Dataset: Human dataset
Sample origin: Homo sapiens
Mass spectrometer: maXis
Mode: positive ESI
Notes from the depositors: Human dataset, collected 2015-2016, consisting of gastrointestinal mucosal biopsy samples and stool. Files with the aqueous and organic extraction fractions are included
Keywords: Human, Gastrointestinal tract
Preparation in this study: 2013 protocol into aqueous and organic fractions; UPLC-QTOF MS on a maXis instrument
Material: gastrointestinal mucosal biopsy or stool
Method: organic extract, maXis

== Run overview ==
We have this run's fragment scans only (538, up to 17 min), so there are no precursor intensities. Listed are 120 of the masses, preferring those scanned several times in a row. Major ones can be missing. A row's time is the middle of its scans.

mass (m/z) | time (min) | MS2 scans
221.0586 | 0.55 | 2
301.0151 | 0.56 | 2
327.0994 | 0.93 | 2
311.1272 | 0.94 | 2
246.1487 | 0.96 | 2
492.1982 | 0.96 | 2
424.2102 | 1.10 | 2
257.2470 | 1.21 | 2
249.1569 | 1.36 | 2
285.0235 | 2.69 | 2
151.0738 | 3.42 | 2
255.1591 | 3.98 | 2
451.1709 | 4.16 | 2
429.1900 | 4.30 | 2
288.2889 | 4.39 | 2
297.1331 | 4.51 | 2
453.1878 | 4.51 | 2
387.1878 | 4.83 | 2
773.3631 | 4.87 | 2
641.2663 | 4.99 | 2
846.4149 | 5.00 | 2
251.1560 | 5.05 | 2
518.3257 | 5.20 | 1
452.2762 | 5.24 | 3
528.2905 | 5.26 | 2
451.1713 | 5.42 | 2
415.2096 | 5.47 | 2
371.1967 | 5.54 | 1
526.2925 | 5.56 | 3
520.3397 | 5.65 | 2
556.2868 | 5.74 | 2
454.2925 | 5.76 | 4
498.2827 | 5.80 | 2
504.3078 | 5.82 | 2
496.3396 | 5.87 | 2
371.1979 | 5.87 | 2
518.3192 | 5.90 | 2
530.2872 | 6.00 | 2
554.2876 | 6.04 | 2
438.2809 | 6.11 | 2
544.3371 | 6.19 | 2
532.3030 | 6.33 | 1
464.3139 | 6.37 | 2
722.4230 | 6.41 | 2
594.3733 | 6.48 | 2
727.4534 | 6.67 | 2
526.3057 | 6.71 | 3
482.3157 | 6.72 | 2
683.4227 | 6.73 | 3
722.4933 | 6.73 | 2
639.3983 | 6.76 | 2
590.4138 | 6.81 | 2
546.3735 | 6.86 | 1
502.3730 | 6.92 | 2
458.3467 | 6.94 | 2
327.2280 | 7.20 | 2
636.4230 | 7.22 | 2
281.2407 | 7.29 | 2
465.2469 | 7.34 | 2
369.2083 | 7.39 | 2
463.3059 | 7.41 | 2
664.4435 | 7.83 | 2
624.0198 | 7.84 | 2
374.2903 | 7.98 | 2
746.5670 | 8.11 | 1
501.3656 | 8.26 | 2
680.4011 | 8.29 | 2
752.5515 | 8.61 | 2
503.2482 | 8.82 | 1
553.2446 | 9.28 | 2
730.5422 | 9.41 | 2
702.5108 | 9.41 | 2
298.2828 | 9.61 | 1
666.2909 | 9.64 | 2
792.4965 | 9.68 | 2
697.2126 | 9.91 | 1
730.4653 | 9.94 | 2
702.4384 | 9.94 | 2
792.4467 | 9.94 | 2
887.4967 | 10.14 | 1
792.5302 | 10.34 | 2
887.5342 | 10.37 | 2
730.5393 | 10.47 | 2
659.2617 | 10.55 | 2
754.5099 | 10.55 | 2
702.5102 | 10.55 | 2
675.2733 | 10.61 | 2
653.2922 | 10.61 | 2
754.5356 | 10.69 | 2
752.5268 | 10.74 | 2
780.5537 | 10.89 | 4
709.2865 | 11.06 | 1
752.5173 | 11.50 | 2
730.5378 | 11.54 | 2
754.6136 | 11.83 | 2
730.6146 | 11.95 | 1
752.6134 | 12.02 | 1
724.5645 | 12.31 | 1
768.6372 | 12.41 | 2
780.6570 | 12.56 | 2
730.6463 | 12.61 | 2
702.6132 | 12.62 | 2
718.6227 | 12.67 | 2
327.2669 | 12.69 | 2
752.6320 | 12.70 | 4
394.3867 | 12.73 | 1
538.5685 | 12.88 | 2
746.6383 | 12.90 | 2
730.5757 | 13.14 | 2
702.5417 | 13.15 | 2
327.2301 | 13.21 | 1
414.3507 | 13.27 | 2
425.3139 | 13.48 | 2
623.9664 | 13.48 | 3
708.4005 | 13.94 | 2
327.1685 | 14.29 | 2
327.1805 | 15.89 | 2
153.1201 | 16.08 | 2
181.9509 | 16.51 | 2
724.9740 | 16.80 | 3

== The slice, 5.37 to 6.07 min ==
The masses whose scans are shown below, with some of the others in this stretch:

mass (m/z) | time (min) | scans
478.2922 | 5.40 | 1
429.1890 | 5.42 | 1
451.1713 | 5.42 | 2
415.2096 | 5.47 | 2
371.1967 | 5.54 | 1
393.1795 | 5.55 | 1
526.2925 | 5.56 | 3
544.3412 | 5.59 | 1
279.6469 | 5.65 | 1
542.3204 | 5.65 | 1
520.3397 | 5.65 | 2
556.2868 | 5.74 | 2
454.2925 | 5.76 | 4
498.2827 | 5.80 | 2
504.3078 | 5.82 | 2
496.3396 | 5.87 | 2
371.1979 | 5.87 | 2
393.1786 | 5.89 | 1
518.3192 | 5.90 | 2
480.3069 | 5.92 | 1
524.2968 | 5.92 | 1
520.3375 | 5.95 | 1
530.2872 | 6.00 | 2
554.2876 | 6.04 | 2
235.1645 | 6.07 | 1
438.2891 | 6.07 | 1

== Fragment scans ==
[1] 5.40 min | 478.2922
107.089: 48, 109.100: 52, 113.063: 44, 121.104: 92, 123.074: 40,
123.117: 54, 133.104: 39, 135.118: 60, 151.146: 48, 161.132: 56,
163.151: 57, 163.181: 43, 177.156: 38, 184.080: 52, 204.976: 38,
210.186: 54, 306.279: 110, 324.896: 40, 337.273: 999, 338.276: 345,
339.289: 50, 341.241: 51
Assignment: lysophosphatidylethanolamine; LPE 18:2; C23H44NO7P; [M+H]+.

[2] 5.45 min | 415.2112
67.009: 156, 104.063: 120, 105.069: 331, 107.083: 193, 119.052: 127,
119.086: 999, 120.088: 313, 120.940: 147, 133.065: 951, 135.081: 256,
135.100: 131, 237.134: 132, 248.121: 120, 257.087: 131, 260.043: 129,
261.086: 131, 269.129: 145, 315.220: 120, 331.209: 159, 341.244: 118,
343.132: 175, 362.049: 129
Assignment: Best ion formula, uncertain: C24H31O6+. Some main peaks are unassigned, so the spectrum may be mixed.

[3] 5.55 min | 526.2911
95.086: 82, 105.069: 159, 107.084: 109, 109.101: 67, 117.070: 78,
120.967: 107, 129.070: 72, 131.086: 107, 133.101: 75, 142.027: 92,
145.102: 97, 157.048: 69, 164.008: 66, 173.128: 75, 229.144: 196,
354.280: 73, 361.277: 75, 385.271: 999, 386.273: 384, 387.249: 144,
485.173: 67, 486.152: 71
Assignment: [M+H]+ of LPE 22:6, C27H44NO7P (rule-based lipid annotation).

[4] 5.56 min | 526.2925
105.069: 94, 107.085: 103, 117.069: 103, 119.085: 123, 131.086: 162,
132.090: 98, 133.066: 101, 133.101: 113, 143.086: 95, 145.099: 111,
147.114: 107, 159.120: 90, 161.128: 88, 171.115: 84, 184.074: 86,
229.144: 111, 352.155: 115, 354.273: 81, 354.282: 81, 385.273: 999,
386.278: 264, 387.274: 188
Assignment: Precursor loses C2H8NO4P to 385.273. Best ion formula, uncertain: C27H45NO7P+. Class: Glycerophospholipids.

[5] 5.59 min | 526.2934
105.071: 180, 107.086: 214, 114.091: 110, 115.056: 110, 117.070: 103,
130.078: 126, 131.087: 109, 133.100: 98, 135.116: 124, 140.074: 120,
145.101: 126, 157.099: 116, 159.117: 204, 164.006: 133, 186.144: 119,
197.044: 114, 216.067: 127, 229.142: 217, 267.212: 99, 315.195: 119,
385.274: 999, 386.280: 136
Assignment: Precursor loses C2H8NO4P to 385.274. Best ion formula, uncertain: C27H45NO7P+. Class: Glycerophospholipids.

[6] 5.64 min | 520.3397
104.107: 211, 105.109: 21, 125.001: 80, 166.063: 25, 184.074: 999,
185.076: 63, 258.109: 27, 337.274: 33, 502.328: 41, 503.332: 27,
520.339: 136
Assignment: LPC 18:2, C26H50NO7P, [M+H]+; lysophosphatidylcholine by its class-specific fragments.

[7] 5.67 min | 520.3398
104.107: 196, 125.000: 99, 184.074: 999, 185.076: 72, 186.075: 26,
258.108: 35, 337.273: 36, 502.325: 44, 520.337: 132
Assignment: Fragments are those of a lysophosphatidylcholine. Mass fits LPC 18:2, C26H50NO7P, as [M+H]+.

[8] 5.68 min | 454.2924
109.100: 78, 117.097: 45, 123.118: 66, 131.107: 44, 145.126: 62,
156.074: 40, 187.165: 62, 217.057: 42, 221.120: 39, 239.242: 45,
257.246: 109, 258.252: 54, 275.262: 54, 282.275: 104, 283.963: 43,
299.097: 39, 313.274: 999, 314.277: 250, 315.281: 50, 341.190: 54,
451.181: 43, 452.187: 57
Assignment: Lipid: LPE 16:0 (C21H44NO7P, [M+H]+).

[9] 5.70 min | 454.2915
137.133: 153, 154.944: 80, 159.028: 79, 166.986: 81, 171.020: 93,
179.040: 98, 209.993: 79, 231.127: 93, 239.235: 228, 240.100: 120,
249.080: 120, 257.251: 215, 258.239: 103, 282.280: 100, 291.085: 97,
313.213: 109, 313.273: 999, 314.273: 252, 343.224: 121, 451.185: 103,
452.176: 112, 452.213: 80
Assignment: The ion is C21H45NO7P+. Class: Glycerophospholipids.

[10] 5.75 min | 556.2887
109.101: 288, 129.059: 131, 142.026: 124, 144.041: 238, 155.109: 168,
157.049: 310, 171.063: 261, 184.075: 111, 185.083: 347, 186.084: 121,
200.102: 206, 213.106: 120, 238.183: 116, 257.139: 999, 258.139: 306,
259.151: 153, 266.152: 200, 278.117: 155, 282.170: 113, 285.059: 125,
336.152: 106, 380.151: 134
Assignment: Small ions: 109.101 C8H13+. No confident formula. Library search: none.

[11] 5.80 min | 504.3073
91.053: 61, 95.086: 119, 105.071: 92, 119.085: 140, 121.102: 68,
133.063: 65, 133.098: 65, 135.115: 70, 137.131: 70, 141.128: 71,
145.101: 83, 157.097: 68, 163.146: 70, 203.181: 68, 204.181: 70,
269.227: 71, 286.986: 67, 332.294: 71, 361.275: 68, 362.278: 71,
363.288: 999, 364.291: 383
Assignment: lysophosphatidylethanolamine; LPE 20:3; C25H46NO7P; [M+H]+.

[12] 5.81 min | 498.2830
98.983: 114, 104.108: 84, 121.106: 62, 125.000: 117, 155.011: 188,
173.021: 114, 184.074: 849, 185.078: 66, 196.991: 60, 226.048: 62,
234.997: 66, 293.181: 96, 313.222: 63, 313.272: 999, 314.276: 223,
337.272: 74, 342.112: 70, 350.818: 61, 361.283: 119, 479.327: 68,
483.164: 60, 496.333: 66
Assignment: Tentatively the lipid LPS 16:0 (C22H44NO9P, [M+H]+).

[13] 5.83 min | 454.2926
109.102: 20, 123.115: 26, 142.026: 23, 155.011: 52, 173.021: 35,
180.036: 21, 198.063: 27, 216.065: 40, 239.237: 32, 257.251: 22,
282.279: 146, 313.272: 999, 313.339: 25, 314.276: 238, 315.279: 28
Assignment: Lipid: LPE 16:0 (C21H44NO7P, [M+H]+).

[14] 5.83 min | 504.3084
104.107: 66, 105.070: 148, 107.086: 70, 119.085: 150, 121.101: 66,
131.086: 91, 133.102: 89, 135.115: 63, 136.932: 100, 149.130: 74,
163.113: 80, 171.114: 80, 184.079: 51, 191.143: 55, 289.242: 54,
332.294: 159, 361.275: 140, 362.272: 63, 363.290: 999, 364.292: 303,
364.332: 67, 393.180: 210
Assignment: The ion is C25H47NO7P+. Class: Glycerophospholipids.

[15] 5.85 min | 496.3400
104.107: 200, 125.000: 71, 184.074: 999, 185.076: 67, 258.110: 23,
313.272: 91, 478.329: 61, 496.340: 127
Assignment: Level 3: LPC 16:0 | C24H50NO7P | [M+H]+.

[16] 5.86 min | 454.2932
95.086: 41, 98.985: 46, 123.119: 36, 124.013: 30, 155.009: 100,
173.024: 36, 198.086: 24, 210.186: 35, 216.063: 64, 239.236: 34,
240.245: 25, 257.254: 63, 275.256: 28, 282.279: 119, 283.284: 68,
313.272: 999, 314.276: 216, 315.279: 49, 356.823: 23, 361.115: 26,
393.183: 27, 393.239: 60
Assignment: lysophosphatidylethanolamine; LPE 16:0; C21H44NO7P; [M+H]+.

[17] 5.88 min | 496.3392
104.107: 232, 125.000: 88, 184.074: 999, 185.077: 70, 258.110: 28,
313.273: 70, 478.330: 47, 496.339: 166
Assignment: Lipid: LPC 16:0 (C24H50NO7P, [M+H]+).

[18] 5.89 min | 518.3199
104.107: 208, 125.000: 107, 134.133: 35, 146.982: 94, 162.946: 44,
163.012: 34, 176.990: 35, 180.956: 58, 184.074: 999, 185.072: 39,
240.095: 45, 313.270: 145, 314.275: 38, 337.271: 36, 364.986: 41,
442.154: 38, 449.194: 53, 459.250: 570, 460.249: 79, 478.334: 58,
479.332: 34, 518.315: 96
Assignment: Appears at about the same time as scan 15, and the two masses fit one molecule, C24H50NO7P, as [M+H]+ there and [M+Na]+ here. That would make the ion C24H50NNaO7P+.

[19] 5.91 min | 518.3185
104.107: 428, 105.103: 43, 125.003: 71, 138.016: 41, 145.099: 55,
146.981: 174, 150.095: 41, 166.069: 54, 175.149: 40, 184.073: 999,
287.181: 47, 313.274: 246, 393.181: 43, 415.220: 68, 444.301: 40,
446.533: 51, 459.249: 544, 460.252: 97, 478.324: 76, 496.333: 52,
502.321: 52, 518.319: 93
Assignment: Elutes with scan 15, and the two masses fit one molecule, C24H50NO7P, as [M+H]+ there and [M+Na]+ here. So this ion is probably C24H50NNaO7P+.

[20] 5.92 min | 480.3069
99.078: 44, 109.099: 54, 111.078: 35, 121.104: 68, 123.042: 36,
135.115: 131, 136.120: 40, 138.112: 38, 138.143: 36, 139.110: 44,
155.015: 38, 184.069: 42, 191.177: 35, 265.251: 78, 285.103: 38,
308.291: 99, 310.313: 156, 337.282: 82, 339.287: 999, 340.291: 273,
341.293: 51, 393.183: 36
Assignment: lysophosphatidylethanolamine; LPE 18:1; C23H46NO7P; [M+H]+.

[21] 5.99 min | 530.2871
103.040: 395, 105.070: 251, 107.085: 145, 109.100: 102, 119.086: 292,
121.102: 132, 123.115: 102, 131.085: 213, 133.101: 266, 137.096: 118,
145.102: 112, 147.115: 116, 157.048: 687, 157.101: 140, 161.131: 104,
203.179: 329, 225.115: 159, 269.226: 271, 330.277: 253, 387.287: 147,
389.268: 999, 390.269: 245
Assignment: C26H45NO8P+; most likely C26H44NO8P as [M+H]+. No structure assigned. Class: Glycerophospholipids.
Possible structures for C26H44NO8P [M+H]+ (probability):
  CCCCCC=CCC=CCC=CCC=CCCCC(=O)OCC(COP(=O)(O)OCCN)OC=O (in silico) (7%)
  CCCCCC=CCC=CCC=CCC=CCCCC(=O)OC(COC=O)COP(=O)(O)OCCN (in silico) (6%)
  other (87%)

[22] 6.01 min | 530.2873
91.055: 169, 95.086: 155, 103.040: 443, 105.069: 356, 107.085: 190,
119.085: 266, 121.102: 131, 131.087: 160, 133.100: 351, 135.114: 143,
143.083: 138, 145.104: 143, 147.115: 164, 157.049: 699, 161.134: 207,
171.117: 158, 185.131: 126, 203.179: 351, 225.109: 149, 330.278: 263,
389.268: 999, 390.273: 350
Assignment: Precursor loses C2H8NO4P to 389.268. Best ion formula, uncertain: C26H45NO8P+.

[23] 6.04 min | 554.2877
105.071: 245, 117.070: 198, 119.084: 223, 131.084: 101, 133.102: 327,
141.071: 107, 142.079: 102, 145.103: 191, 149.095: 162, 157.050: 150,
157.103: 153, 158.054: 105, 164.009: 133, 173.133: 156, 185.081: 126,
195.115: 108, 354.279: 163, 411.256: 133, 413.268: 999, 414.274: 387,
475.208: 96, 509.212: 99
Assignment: Precursor loses C2H8NO4P to 413.268. Small ions: 133.102 C10H13+, 117.070 C9H9+, 105.071 C8H9+. No confident formula. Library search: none.

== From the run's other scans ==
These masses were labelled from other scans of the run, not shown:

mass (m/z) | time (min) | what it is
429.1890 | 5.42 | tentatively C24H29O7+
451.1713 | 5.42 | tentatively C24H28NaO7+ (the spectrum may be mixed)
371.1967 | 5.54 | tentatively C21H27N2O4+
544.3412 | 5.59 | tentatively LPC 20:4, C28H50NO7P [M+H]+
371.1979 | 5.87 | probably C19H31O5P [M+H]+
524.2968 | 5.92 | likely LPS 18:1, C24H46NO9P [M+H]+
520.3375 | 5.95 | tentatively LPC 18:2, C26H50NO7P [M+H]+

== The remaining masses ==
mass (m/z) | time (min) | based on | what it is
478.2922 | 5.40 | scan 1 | LPE 18:2, C23H44NO7P [M+H]+
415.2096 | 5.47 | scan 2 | tentatively C24H31O6+ (the spectrum may be mixed)
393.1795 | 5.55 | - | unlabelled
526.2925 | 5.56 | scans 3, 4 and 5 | LPE 22:6, C27H44NO7P [M+H]+
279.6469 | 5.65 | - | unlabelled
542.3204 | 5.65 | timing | probably [M+Na]+ of the molecule that gives 520.3397 (LPC 18:2)
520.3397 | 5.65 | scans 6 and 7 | LPC 18:2, C26H50NO7P [M+H]+
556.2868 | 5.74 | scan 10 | unlabelled
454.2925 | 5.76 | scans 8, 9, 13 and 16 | LPE 16:0, C21H44NO7P [M+H]+
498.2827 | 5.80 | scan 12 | tentatively LPS 16:0, C22H44NO9P [M+H]+
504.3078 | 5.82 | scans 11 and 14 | LPE 20:3, C25H46NO7P [M+H]+
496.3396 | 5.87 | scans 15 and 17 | LPC 16:0, C24H50NO7P [M+H]+
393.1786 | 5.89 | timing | probably [M+Na]+ of the molecule that gives 371.1979 (C19H31O5P)
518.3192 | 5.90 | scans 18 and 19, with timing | probably [M+Na]+ of the molecule that gives 496.3396 (LPC 16:0)
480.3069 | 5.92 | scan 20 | LPE 18:1, C23H46NO7P [M+H]+
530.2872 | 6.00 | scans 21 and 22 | probably C26H44NO8P [M+H]+
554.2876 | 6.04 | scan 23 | unlabelled
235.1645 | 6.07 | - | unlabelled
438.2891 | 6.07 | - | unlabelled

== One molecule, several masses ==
- At 5.65 min, 2 masses probably come from one molecule, LPC 18:2 (C26H50NO7P): 520.3397 [M+H]+ and 542.3204 [M+Na]+.
- At 5.87 min, 2 masses probably come from one molecule, LPC 16:0 (C24H50NO7P): 496.3396 [M+H]+ and 518.3192 [M+Na]+.
- At 5.87 min, 2 masses probably come from one molecule, C19H31O5P: 371.1979 [M+H]+ and 393.1786 [M+Na]+.